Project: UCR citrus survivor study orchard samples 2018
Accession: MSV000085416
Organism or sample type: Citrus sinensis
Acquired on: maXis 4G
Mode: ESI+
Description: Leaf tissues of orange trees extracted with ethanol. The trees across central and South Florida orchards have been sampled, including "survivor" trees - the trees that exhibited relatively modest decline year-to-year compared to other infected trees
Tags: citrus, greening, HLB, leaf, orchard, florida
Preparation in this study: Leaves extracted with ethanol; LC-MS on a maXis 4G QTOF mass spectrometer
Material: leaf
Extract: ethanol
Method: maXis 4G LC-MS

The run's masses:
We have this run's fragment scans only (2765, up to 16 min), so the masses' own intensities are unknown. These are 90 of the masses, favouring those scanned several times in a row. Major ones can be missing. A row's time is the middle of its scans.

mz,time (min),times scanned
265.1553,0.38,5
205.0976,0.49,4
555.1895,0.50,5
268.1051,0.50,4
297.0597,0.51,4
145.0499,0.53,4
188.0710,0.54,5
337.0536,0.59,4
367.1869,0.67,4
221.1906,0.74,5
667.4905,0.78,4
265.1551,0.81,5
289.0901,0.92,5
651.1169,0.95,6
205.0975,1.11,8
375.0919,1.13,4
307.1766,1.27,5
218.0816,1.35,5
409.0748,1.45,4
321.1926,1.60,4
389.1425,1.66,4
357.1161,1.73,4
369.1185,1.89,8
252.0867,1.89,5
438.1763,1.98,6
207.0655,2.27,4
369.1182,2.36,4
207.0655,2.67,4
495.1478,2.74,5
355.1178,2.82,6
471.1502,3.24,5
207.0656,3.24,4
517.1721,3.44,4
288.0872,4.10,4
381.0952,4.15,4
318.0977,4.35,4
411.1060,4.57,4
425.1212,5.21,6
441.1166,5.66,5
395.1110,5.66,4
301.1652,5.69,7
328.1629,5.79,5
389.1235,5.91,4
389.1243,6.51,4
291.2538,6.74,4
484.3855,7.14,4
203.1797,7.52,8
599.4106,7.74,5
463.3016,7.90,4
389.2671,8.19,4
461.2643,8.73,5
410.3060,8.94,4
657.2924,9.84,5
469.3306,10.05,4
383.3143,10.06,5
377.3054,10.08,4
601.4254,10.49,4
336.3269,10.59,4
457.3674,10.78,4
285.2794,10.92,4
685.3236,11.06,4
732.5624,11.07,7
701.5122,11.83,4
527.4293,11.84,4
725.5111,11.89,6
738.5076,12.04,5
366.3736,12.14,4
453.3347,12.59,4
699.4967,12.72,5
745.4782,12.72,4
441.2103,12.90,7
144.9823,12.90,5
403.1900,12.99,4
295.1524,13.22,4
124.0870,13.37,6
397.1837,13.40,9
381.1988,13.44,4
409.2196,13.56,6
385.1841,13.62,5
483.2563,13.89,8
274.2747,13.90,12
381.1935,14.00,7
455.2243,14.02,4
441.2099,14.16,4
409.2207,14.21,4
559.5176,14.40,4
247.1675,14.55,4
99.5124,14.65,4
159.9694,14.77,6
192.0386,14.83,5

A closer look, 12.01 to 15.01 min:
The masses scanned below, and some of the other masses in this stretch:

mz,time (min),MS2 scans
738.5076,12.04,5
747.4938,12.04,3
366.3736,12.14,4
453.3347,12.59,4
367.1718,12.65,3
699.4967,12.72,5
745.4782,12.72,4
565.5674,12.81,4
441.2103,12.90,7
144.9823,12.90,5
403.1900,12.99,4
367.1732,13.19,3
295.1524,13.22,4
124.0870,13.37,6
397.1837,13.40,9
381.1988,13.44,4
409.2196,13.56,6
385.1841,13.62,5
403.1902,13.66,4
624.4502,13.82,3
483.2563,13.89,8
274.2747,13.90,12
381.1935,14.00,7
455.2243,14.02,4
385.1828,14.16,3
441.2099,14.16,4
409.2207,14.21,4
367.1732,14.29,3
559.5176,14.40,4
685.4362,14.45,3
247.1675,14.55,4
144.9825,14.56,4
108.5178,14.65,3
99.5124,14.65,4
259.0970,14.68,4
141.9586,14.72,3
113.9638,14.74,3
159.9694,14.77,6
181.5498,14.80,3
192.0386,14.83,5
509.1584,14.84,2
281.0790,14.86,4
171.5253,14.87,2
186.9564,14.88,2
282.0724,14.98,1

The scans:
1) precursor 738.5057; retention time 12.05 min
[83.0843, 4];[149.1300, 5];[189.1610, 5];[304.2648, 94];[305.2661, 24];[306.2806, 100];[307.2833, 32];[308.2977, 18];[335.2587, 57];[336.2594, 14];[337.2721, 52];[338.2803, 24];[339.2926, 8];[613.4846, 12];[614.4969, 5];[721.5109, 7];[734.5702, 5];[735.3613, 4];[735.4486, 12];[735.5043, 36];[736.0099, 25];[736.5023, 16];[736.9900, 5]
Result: Tentative composition C41H73NO8P+. This scan alone may not settle the call.

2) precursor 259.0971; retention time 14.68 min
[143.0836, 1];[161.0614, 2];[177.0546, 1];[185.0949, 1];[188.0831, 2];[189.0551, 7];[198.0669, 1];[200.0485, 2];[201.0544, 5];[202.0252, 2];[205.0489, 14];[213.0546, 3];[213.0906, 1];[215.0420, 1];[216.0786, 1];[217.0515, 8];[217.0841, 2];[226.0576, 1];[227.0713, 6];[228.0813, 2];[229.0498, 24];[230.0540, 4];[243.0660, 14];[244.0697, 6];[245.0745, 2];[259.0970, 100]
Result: Likely formula C15H14O4 ([M+H]+, ion C15H15O4+). Estimated probability 0.88.
Peak assignments: 177.0546: C10H9O3+; 189.0551: C11H9O3+; 201.0544: C12H9O3+; 205.0489: C11H9O4+; 213.0546: C13H9O3+; 213.0906: C14H13O2+; 227.0713: C14H11O3+; 229.0498: C13H9O4+; 243.0660: C14H11O4+; 259.0970: precursor
Structure candidates for C15H14O4 [M+H]+, most likely first: Xanthoxyletin, COc1c2c(cc3oc(=O)ccc13)OC(C)(C)C=C2 (24%); 5-Methoxyseselin, COc1cc2c(c3oc(=O)ccc13)C=CC(C)(C)O2 (7%); none of these (69%)

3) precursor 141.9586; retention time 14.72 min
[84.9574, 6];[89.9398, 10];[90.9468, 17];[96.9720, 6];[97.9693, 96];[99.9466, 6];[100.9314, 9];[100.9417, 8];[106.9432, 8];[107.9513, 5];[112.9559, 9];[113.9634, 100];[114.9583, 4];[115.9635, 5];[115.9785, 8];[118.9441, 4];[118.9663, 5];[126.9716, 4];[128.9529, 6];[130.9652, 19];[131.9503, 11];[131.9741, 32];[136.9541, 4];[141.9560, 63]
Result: Reads as inorganic or metal-containing ion. Estimated probability 0.80.

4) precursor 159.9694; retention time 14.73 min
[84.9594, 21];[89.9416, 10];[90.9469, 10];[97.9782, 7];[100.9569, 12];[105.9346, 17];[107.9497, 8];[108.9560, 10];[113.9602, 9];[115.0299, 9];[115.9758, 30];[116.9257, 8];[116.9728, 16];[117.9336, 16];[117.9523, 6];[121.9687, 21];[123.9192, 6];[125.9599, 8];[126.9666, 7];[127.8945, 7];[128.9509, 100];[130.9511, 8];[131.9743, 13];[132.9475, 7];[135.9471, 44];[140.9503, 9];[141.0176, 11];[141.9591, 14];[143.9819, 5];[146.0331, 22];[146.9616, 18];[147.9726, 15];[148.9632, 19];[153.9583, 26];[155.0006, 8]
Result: Reads as inorganic or metal-containing ion. Estimated probability 0.65.

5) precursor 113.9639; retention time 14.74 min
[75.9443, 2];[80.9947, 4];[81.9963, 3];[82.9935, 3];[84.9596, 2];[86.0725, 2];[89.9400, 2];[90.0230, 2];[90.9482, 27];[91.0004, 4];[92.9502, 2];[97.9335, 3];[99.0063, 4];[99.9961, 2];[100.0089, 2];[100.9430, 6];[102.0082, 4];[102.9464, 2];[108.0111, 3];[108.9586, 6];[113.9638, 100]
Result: Reads as inorganic or metal-containing ion. Estimated probability 0.80.

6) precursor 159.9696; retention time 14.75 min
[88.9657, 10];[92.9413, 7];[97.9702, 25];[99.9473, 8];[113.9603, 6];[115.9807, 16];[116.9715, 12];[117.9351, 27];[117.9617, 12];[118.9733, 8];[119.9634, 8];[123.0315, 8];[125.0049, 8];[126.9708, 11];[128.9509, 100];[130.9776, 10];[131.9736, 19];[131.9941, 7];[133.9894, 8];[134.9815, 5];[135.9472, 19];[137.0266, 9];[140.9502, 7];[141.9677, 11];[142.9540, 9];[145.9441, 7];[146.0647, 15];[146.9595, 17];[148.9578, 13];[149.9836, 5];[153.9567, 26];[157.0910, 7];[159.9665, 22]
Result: Reads as inorganic or metal-containing ion. Estimated probability 0.80.

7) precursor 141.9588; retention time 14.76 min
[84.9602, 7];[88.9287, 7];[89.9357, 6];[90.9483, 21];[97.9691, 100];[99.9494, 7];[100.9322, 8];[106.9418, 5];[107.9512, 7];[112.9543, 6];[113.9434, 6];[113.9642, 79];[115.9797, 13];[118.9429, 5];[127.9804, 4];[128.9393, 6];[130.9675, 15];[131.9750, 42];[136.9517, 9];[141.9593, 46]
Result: Reads as inorganic or metal-containing ion. Estimated probability 0.80.

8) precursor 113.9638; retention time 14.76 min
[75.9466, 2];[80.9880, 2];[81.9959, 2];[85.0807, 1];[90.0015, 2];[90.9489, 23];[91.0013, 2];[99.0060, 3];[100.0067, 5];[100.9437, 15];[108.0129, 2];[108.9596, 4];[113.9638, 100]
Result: Reads as inorganic or metal-containing ion. Estimated probability 0.80.

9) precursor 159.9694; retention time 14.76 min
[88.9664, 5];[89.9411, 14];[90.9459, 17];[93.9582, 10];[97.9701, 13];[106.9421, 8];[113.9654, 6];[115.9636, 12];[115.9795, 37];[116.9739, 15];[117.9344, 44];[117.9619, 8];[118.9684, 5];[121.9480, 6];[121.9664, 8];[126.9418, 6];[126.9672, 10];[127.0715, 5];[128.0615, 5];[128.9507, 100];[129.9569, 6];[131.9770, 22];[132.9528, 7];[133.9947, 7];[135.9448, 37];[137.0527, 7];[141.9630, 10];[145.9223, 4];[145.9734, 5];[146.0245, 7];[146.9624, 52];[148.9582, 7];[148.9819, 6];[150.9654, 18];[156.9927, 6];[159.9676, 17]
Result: Reads as inorganic or metal-containing ion. Estimated probability 0.80.

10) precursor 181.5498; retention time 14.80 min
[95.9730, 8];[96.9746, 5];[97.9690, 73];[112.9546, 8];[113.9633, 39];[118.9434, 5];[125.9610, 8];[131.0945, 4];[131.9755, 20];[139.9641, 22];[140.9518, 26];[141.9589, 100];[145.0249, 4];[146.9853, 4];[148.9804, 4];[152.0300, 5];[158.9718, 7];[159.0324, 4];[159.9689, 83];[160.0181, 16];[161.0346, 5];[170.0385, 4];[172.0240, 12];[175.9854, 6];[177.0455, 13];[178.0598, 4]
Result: Reads as inorganic or metal-containing ion. Estimated probability 0.80.

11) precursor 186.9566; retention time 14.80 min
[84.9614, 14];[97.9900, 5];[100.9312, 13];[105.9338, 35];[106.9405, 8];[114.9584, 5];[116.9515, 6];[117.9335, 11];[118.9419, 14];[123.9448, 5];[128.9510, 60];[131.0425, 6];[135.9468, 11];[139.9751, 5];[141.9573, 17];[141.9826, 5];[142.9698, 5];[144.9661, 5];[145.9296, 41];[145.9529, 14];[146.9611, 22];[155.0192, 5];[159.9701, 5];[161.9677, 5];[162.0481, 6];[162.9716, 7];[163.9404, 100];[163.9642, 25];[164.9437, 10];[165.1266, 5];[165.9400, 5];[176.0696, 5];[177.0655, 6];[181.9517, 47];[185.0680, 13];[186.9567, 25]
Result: Reads as inorganic or metal-containing ion. Estimated probability 0.80.

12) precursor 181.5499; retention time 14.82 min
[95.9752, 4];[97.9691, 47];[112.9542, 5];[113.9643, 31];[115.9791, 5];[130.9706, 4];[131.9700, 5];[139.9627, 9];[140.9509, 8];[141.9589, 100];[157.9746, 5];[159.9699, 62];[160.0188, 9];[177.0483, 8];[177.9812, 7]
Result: Reads as inorganic or metal-containing ion. Estimated probability 0.80.

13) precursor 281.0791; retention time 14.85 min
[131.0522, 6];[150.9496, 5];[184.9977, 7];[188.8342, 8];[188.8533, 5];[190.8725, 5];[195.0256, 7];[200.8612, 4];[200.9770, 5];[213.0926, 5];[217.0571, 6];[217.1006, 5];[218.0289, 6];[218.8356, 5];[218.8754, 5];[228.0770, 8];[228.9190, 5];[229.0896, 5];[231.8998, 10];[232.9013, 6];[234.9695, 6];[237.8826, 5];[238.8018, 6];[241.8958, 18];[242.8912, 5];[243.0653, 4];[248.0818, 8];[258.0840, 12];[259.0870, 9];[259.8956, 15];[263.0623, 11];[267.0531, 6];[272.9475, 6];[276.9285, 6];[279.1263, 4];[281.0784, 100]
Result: Tentative composition C15H14NaO4+. This scan alone may not settle the call.

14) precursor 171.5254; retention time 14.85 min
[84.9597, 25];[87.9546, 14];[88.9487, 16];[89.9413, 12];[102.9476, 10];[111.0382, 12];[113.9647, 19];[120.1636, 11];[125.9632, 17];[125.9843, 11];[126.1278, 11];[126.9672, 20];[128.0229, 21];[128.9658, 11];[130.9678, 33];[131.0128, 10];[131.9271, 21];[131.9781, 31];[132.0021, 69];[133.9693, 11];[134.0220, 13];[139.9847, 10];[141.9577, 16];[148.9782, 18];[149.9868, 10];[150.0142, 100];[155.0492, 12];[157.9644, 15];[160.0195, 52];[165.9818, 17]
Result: Reads as inorganic or metal-containing ion. Estimated probability 0.65.

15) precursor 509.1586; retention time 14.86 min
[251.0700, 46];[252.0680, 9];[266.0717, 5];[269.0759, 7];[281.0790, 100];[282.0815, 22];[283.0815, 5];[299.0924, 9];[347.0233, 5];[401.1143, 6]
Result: Likely formula C29H26O7 ([M+Na]+, ion C29H26NaO7+). This scan alone may not settle the call. Estimated probability 0.73.
Peak assignments: 251.0700: C16H11O3+; 281.0790: C15H14NaO4+; 299.0924: C17H15O5+; 401.1143: C26H18NaO3+

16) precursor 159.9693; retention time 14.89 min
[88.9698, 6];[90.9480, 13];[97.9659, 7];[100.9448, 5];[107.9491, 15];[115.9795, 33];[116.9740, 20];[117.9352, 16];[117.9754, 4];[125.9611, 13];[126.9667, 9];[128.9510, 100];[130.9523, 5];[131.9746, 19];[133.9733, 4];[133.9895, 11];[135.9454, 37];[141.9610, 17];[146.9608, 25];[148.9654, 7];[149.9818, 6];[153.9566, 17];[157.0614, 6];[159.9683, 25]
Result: Reads as inorganic or metal-containing ion. Estimated probability 0.80.

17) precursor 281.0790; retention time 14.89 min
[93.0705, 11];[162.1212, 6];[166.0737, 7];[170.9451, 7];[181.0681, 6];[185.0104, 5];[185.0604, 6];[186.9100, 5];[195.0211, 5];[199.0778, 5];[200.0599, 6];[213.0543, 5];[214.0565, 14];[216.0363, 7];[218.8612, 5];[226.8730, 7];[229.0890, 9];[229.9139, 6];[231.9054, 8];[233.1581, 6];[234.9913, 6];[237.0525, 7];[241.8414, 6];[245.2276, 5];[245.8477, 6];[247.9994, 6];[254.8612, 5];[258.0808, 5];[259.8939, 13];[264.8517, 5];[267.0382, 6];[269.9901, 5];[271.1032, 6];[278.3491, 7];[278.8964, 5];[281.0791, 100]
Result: Tentative composition C15H14NaO4+. This scan alone may not settle the call.

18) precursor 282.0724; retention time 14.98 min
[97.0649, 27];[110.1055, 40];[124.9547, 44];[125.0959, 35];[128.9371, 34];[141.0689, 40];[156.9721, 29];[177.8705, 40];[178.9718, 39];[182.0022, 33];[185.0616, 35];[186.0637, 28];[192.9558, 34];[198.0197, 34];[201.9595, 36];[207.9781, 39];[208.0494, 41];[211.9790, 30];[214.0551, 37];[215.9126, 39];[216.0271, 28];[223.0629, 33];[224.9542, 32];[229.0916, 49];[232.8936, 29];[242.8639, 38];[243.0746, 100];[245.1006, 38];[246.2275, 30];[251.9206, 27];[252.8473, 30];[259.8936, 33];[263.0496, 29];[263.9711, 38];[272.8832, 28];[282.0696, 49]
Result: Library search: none. No formula scored well. Fragments with one fitting formula: 125.0959 C8H13O+, 97.0649 C6H9O+.

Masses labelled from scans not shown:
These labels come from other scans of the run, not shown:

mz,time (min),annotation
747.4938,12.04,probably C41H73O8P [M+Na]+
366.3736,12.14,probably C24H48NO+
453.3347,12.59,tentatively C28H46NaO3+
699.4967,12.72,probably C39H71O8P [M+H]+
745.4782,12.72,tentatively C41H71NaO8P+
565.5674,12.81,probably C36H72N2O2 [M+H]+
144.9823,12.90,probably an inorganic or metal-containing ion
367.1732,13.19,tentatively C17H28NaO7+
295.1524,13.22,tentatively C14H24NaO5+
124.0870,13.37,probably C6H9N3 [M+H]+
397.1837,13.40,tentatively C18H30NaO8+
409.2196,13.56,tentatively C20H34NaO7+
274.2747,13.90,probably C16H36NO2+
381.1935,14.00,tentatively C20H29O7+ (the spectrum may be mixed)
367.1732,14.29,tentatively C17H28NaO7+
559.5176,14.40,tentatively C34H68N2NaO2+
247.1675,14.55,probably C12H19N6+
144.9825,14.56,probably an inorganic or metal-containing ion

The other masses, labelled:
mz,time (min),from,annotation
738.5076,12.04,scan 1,tentatively C41H73NO8P+
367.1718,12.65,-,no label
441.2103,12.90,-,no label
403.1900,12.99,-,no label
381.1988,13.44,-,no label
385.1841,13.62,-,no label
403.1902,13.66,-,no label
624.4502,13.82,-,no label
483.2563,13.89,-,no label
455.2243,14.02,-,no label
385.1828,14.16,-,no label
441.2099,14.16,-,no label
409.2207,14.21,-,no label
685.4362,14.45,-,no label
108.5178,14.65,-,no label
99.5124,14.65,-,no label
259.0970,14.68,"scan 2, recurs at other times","probably C15H14O4 [M+H]+ (perhaps background, or a peak's tail)"
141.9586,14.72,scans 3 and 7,probably an inorganic or metal-containing ion
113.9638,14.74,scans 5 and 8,probably an inorganic or metal-containing ion
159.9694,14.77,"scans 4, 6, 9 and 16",probably an inorganic or metal-containing ion
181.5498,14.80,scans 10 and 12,probably an inorganic or metal-containing ion
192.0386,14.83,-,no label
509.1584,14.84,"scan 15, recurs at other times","probably C29H26O7 [M+Na]+ (perhaps background, or a peak's tail)"
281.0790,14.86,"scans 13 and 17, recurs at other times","tentatively C15H14NaO4+ (perhaps background, or a peak's tail)"
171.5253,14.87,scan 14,probably an inorganic or metal-containing ion
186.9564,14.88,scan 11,probably an inorganic or metal-containing ion
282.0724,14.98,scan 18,no label